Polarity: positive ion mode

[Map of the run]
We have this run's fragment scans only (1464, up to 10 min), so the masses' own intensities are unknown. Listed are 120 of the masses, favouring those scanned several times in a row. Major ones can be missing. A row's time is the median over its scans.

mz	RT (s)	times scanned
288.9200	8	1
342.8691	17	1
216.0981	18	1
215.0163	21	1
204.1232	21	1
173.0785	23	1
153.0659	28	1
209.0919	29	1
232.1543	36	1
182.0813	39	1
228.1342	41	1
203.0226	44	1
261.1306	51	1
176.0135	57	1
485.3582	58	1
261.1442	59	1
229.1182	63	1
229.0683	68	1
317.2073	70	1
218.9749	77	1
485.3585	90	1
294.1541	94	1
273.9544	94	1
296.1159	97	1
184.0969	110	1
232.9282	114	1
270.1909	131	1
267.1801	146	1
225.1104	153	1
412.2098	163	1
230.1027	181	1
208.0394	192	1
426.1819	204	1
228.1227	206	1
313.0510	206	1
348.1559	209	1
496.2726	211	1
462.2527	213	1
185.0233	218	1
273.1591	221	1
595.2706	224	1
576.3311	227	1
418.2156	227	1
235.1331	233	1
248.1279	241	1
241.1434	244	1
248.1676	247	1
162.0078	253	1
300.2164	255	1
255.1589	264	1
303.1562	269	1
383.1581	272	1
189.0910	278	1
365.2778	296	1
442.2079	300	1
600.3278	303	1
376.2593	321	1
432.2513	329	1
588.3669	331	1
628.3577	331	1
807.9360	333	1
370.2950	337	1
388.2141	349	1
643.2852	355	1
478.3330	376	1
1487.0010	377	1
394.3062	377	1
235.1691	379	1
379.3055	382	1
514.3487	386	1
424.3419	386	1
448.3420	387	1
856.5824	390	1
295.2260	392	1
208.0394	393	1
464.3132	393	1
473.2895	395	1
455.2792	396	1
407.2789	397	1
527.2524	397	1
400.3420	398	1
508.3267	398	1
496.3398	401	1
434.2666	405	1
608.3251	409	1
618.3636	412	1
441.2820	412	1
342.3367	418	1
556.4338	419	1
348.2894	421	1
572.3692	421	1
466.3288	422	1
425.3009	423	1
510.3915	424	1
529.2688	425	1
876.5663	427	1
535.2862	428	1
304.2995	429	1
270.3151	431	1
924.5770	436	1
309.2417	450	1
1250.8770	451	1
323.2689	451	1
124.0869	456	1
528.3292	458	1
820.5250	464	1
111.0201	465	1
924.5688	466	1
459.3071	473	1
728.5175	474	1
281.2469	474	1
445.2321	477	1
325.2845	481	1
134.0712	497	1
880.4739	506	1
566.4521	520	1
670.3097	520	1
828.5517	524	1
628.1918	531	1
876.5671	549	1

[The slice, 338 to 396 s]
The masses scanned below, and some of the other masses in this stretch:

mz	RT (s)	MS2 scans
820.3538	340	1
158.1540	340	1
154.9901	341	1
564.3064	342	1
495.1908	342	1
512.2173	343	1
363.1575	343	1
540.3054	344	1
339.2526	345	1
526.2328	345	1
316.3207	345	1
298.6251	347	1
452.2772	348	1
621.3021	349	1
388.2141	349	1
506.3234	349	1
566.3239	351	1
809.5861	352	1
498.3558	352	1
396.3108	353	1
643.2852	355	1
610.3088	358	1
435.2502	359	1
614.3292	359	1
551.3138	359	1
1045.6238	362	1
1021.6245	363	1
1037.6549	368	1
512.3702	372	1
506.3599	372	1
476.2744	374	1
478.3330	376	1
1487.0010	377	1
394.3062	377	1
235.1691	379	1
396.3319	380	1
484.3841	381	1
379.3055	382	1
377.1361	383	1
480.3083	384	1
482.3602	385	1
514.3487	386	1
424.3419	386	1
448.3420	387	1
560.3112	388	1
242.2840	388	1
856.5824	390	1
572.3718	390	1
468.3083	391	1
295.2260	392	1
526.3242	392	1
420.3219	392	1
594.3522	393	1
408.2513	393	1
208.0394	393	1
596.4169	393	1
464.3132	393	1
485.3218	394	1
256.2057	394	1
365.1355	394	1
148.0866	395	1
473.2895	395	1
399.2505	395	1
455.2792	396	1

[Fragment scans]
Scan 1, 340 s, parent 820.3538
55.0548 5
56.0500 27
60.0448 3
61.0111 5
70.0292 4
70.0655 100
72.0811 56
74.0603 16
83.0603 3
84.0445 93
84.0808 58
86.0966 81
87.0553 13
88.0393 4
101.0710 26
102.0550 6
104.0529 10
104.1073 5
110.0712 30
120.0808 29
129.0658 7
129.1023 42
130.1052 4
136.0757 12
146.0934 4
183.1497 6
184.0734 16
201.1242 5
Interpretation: Fragments with one fitting formula: 136.0757 C8H10NO+, 129.1023 C6H13N2O+, 129.0658 C5H9N2O2+, 120.0808 C8H10N+, 110.0712 C5H8N3+, 104.1073 C5H14NO+, 102.0550 C4H8NO2+, 101.0710 C4H9N2O+, 87.0553 C3H7N2O+, 86.0966 C5H12N+, 84.0808 C5H10N+, 84.0445 C4H6NO+, 74.0603 C3H8NO+, 72.0811 C4H10N+, 70.0655 C4H8N+, 56.0500 C3H6N+.

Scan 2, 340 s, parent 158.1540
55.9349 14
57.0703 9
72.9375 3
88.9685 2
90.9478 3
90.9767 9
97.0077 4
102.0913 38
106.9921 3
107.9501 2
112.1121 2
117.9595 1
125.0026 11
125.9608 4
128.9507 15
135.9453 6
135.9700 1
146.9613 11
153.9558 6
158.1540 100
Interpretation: C9H20NO+; most likely C9H19NO as [M+H]+. No structure assigned.

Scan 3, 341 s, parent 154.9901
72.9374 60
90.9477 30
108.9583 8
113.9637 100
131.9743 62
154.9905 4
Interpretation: Likely inorganic or metal-containing ion.

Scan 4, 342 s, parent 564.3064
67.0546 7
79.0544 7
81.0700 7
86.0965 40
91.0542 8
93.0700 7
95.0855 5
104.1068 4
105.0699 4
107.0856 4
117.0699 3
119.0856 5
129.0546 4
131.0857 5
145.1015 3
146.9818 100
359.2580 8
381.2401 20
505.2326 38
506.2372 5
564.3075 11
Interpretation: Probably LPC 20:5, C28H48NO7P, as [M+Na]+.
Fragment ions:
564.3075: C28H48NNaO7P+ precursor
505.2326: C25H39NaO7P+ loss of C3H9N
359.2580: C23H35O3+
146.9818: C2H5NaO4P+
131.0857: C10H11+
129.0546: C6H9O3+
119.0856: C9H11+
107.0856: C8H11+
105.0699: C8H9+
104.1068: C5H14NO+
95.0855: C7H11+
93.0700: C7H9+
91.0542: C7H7+
86.0965: C5H12N+
81.0700: C6H9+
79.0544: C6H7+
67.0546: C5H7+

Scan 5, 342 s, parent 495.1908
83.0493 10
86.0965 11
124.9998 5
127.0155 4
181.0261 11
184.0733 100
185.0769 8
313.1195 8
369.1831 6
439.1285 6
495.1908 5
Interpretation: Fragments with one fitting formula: 86.0965 C5H12N+, 83.0493 C5H7O+.

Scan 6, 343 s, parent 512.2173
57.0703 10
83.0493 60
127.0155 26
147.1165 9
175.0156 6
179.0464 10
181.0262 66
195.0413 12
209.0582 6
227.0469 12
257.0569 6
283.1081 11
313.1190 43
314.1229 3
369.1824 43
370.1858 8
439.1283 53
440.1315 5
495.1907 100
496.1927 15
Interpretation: Precursor loses NH3 to 495.1907. Fragments with one fitting formula: 147.1165 C11H15+, 83.0493 C5H7O+, 57.0703 C4H9+. Tentative formulas, best first: C27H34ClF3NO3+, score 0.13.

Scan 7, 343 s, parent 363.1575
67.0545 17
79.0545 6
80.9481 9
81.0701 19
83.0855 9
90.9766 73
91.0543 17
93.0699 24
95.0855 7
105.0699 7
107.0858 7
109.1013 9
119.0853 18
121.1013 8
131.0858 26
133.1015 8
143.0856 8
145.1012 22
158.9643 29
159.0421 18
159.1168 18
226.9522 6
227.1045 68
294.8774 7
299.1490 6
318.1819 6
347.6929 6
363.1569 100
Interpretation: Tentative composition C21H24NaO4+. This scan alone may not settle the call.
Fragment ions:
363.1569: C21H24NaO4+ precursor
227.1045: C13H16NaO2+
159.1168: C12H15+
159.0421: C8H8NaO2+
145.1012: C11H13+
143.0856: C11H11+
133.1015: C10H13+
131.0858: C10H11+
121.1013: C9H13+
119.0853: C9H11+
109.1013: C8H13+
107.0858: C8H11+
105.0699: C8H9+
95.0855: C7H11+
93.0699: C7H9+
91.0543: C7H7+
83.0855: C6H11+
81.0701: C6H9+
79.0545: C6H7+
67.0545: C5H7+
Candidates for C21H24O4 [M+Na]+, with the chance of each:
COc1cc(CCc2ccccc2)c(C(=O)O)c(O)c1CC=C(C)C 0.12
something else 0.88

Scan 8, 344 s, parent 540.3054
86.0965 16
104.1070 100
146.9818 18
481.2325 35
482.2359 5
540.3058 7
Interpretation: C26H48NNaO7P+; most likely C26H48NO7P as [M+Na]+. No structure assigned. Likely class: Glycerophospholipids.
Fragment ions:
540.3058: C26H48NNaO7P+ precursor
481.2325: C23H39NaO7P+ loss of C3H9N
146.9818: C2H5NaO4P+
104.1070: C5H14NO+
86.0965: C5H12N+

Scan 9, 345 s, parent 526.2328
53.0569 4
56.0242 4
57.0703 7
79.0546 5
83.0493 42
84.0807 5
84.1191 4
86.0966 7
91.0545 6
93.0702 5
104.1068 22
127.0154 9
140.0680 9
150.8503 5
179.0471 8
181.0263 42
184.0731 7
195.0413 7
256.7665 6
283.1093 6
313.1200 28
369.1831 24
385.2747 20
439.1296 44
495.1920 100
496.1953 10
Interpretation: Precursor loses CH5N to 495.1920. Fragments with one fitting formula: 104.1068 C5H14NO+, 91.0545 C7H7+, 86.0966 C5H12N+, 84.0807 C5H10N+, 83.0493 C5H7O+, 57.0703 C4H9+. Tentative formulas, best first: C22H42NO9P2+, score 0.21.

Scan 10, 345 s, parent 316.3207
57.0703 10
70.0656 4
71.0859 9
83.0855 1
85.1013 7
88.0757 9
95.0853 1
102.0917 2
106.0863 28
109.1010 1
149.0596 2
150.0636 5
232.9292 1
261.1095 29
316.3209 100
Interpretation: Ion formula C19H42NO2+; adduct and structure open.
Fragment ions:
316.3209: C19H42NO2+ precursor
109.1010: C8H13+
85.1013: C6H13+
71.0859: C5H11+
57.0703: C4H9+

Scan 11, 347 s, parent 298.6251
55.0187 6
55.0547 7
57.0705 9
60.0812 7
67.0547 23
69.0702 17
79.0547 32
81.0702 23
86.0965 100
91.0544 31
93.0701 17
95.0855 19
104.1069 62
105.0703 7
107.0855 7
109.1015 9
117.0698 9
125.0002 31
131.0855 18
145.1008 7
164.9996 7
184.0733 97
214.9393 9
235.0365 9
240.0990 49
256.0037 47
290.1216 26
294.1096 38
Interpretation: Fragments with one fitting formula: 95.0855 C7H11+, 93.0701 C7H9+, 91.0544 C7H7+, 86.0965 C5H12N+, 81.0702 C6H9+, 79.0547 C6H7+, 69.0702 C5H9+, 67.0547 C5H7+, 60.0812 C3H10N+, 57.0705 C4H9+, 55.0547 C4H7+.

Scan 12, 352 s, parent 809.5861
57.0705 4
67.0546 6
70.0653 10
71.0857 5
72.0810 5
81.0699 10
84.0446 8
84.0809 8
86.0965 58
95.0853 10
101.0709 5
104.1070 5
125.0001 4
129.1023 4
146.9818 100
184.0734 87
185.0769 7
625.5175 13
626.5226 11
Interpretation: A weak lead: PC 36:2, C44H84NO8P, [M+Na]+. What was isolated is the M+1 isotope of that ion.

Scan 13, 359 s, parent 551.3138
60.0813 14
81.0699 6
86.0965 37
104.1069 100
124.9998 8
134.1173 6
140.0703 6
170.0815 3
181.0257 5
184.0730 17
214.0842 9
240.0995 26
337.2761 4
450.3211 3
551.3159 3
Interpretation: Fragments with one fitting formula: 134.1173 C6H16NO2+, 104.1069 C5H14NO+, 86.0965 C5H12N+, 81.0699 C6H9+, 60.0813 C3H10N+.

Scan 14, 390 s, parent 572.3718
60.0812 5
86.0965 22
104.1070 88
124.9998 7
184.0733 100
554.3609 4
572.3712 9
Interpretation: [M+H]+ of LPC 22:4, C30H54NO7P (rule-based lipid annotation).
Fragment ions:
572.3712: C30H55NO7P+ precursor
184.0733: C5H15NO4P+
124.9998: C2H6O4P+
104.1070: C5H14NO+
86.0965: C5H12N+
60.0812: C3H10N+

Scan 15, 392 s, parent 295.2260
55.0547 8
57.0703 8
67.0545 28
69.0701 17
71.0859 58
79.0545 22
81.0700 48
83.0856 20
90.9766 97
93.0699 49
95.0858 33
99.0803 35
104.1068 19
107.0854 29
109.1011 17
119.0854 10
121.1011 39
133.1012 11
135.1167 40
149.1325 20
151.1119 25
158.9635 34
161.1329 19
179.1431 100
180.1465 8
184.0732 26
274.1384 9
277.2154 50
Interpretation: C18H31O3+; most likely C18H30O3 as [M+H]+. No structure assigned.
Fragment ions:
277.2154: C18H29O2+ loss of H2O
179.1431: C12H19O+
161.1329: C12H17+
151.1119: C10H15O+
149.1325: C11H17+
135.1167: C10H15+
133.1012: C10H13+
121.1011: C9H13+
119.0854: C9H11+
109.1011: C8H13+
107.0854: C8H11+
99.0803: C6H11O+
95.0858: C7H11+
93.0699: C7H9+
83.0856: C6H11+
81.0700: C6H9+
79.0545: C6H7+
71.0859: C5H11+
69.0701: C5H9+
67.0545: C5H7+
57.0703: C4H9+
55.0547: C4H7+

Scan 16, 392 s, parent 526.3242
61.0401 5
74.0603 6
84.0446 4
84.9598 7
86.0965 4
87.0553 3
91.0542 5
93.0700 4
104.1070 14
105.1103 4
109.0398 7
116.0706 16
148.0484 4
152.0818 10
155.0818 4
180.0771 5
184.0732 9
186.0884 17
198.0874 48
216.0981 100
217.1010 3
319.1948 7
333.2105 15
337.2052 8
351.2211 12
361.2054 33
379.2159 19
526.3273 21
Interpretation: Tentative composition C26H50NNaO6P+. This ion alone may not settle the call.

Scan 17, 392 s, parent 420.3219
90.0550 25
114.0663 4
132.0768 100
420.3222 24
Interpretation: Tentative formulas, best first: C24H42N3O3+, score 0.81. The first would be C24H41N3O3 as [M+H]+. Assuming C24H42N3O3+: assigned product ions: 132.0768 C4H10N3O2+, 114.0663 C4H8N3O+, 90.0550 C3H8NO2+.

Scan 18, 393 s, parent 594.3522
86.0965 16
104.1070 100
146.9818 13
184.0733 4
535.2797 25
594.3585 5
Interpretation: Comes out with scan 14, and the two masses fit one molecule, C30H54NO7P, as [M+H]+ there and [M+Na]+ here. A weak lead: LPC 22:4, C30H54NO7P, [M+Na]+.
Fragment ions:
594.3585: C30H54NNaO7P+ precursor
535.2797: C27H45NaO7P+ loss of C3H9N
146.9818: C2H5NaO4P+
104.1070: C5H14NO+
86.0965: C5H12N+

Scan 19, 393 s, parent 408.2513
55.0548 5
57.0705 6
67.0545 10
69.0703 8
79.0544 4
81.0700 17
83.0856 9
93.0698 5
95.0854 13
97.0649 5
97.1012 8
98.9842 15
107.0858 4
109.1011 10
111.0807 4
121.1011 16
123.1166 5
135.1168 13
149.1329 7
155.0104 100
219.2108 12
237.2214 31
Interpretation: Fragments with one fitting formula: 149.1329 C11H17+, 135.1168 C10H15+, 123.1166 C9H15+, 121.1011 C9H13+, 109.1011 C8H13+, 97.1012 C7H13+, 97.0649 C6H9O+, 95.0854 C7H11+, 93.0698 C7H9+, 83.0856 C6H11+, 81.0700 C6H9+, 69.0703 C5H9+, 67.0545 C5H7+, 57.0705 C4H9+, 55.0548 C4H7+. Tentative formulas, best first: C19H39NO6P+, score 0.15.

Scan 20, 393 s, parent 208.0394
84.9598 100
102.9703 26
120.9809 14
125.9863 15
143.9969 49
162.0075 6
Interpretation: Reads as calcium adduct ion (CaC7H10N3O2+).

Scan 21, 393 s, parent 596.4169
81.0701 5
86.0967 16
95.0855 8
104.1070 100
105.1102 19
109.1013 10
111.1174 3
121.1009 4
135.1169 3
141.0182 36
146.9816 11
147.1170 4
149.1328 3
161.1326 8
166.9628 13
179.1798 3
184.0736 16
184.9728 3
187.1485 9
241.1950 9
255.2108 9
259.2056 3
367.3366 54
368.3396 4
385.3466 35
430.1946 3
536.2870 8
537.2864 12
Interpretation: Tentative composition C33H58NO8+. This scan alone may not settle the call.
Fragment ions:
385.3466: C27H45O+
367.3366: C27H43+
255.2108: C19H27+
241.1950: C18H25+
187.1485: C14H19+
161.1326: C12H17+
147.1170: C11H15+
141.0182: C6H5O4+
109.1013: C8H13+
95.0855: C7H11+
81.0701: C6H9+

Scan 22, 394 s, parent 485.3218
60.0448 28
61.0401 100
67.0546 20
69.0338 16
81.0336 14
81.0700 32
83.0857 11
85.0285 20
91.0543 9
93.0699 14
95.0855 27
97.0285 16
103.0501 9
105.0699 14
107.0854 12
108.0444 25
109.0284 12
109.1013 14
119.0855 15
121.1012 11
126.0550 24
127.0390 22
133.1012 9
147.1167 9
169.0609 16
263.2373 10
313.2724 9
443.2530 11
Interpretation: Fragments with one fitting formula: 169.0609 C7H9N2O3+, 147.1167 C11H15+, 133.1012 C10H13+, 127.0390 C6H7O3+, 126.0550 C6H8NO2+, 121.1012 C9H13+, 119.0855 C9H11+, 109.1013 C8H13+, 109.0284 C6H5O2+, 108.0444 C6H6NO+, 107.0854 C8H11+, 105.0699 C8H9+, 103.0501 C3H7N2O2+, 97.0285 C5H5O2+, 95.0855 C7H11+, 93.0699 C7H9+, 91.0543 C7H7+, 85.0285 C4H5O2+, 83.0857 C6H11+, 81.0700 C6H9+, 81.0336 C5H5O+, 69.0338 C4H5O+, 67.0546 C5H7+, 60.0448 C2H6NO+. Tentative formulas, best first: C25H45N2O7+, score 0.50.

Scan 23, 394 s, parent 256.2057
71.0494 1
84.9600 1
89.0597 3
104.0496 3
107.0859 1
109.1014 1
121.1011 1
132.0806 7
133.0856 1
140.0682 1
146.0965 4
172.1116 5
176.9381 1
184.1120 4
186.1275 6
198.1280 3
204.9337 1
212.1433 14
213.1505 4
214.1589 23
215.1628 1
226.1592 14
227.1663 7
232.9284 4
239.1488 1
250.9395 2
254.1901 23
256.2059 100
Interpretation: [M+H]+ of C18H25N; best candidate, uncertain: 3,5-diethyl-1-phenyl-2-propyl-2H-pyridine, CCCC1C(CC)=CC(CC)=CN1c1ccccc1.
Fragment ions:
256.2059: C18H26N+ precursor
227.1663: C16H21N+•
226.1592: C16H20N+ loss of C2H6
214.1589: C15H20N+ loss of C3H6
213.1505: C15H19N+•
212.1433: C15H18N+ loss of C3H8
198.1280: C14H16N+ loss of C4H10
186.1275: C13H16N+ loss of C5H10
184.1120: C13H14N+ loss of C5H12
172.1116: C12H14N+ loss of C6H12
146.0965: C10H12N+
132.0806: C9H10N+
121.1011: C9H13+
109.1014: C8H13+
107.0859: C8H11+
104.0496: C7H6N+
Candidates for C18H25N [M+H]+, with the chance of each:
3,5-diethyl-1-phenyl-2-propyl-2H-pyridine, CCCC1C(CC)=CC(CC)=CN1c1ccccc1 0.55
4,5-diethyl-1-phenyl-2-propyl-2H-pyridine, CCCC1C=C(CC)C(CC)=CN1c1ccccc1 0.03
something else 0.42

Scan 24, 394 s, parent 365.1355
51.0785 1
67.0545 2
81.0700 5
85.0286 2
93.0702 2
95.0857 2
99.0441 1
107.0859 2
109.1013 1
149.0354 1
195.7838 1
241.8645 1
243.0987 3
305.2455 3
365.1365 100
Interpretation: Tentative composition C20H22NaO5+.
Fragment ions:
365.1365: C20H22NaO5+ precursor
243.0987: C13H16NaO3+
109.1013: C8H13+
107.0859: C8H11+
99.0441: C5H7O2+
95.0857: C7H11+
93.0702: C7H9+
85.0286: C4H5O2+
81.0700: C6H9+
67.0545: C5H7+

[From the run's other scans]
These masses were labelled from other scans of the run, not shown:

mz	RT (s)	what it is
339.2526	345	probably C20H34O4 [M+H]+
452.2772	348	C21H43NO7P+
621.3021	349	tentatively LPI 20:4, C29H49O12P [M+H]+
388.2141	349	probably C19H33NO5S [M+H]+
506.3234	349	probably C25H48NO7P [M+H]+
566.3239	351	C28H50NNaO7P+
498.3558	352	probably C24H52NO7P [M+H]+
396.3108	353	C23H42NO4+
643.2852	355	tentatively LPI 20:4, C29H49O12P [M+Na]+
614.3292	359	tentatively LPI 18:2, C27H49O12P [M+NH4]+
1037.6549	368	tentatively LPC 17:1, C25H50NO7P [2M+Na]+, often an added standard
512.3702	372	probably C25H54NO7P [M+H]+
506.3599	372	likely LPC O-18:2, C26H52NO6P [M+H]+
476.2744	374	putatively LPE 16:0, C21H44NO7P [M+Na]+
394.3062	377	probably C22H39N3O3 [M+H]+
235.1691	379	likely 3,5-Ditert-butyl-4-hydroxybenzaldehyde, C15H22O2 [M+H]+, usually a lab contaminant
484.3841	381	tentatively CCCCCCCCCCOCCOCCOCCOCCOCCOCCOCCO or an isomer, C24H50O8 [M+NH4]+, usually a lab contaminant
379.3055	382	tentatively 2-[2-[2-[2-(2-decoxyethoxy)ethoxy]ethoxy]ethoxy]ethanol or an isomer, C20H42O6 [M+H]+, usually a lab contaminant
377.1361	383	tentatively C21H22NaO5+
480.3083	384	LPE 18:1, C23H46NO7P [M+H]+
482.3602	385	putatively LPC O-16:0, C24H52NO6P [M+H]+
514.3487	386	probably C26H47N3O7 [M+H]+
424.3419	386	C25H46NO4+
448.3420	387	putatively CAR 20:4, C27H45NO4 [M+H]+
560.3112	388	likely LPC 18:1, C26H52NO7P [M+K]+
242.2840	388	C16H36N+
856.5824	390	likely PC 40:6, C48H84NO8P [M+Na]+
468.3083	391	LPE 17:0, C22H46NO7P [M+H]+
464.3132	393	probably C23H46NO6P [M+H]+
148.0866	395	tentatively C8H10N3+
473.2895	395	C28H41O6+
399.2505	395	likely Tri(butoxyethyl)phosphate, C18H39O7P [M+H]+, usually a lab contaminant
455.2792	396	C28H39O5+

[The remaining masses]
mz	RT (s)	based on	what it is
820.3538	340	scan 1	no label
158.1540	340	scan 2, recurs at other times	probably C9H19NO [M+H]+ (perhaps background, or a peak's tail)
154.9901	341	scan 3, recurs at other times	probably an inorganic or metal-containing ion (perhaps background, or a peak's tail)
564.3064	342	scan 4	likely LPC 20:5, C28H48NO7P [M+Na]+
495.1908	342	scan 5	no label
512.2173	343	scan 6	no label
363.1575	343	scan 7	tentatively C21H24NaO4+
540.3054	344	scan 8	probably C26H48NO7P [M+Na]+
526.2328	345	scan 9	no label
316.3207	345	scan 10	C19H42NO2+
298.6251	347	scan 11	no label
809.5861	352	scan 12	perhaps an isotope peak of C44H84NNaO8P+
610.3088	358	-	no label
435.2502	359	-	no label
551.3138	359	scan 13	no label
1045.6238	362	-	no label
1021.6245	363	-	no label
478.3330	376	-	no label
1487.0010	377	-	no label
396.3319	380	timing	probably [M+NH4]+ of the molecule that gives 379.3055 (C20H42O6), usually a lab contaminant
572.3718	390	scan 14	LPC 22:4, C30H54NO7P [M+H]+
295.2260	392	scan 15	probably C18H30O3 [M+H]+
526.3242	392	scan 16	tentatively C26H50NNaO6P+
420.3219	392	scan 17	no label
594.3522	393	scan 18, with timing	probably [M+Na]+ of the molecule that gives 572.3718 (LPC 22:4)
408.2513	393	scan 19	no label
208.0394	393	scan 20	probably a calcium adduct ion
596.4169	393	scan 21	tentatively C33H58NO8+
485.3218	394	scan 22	no label
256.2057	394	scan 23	tentatively 3,5-diethyl-1-phenyl-2-propyl-2H-pyridine, C18H25N [M+H]+
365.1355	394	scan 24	tentatively C20H22NaO5+

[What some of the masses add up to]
- At 382 s, 2 masses probably come from one molecule, tentatively 2-[2-[2-[2-(2-decoxyethoxy)ethoxy]ethoxy]ethoxy]ethanol or an isomer (C20H42O6), usually a lab contaminant: 379.3055 [M+H]+ and 396.3319 [M+NH4]+.
- At 390 s, 2 masses probably come from one molecule, LPC 22:4 (C30H54NO7P): 572.3718 [M+H]+ and 594.3522 [M+Na]+.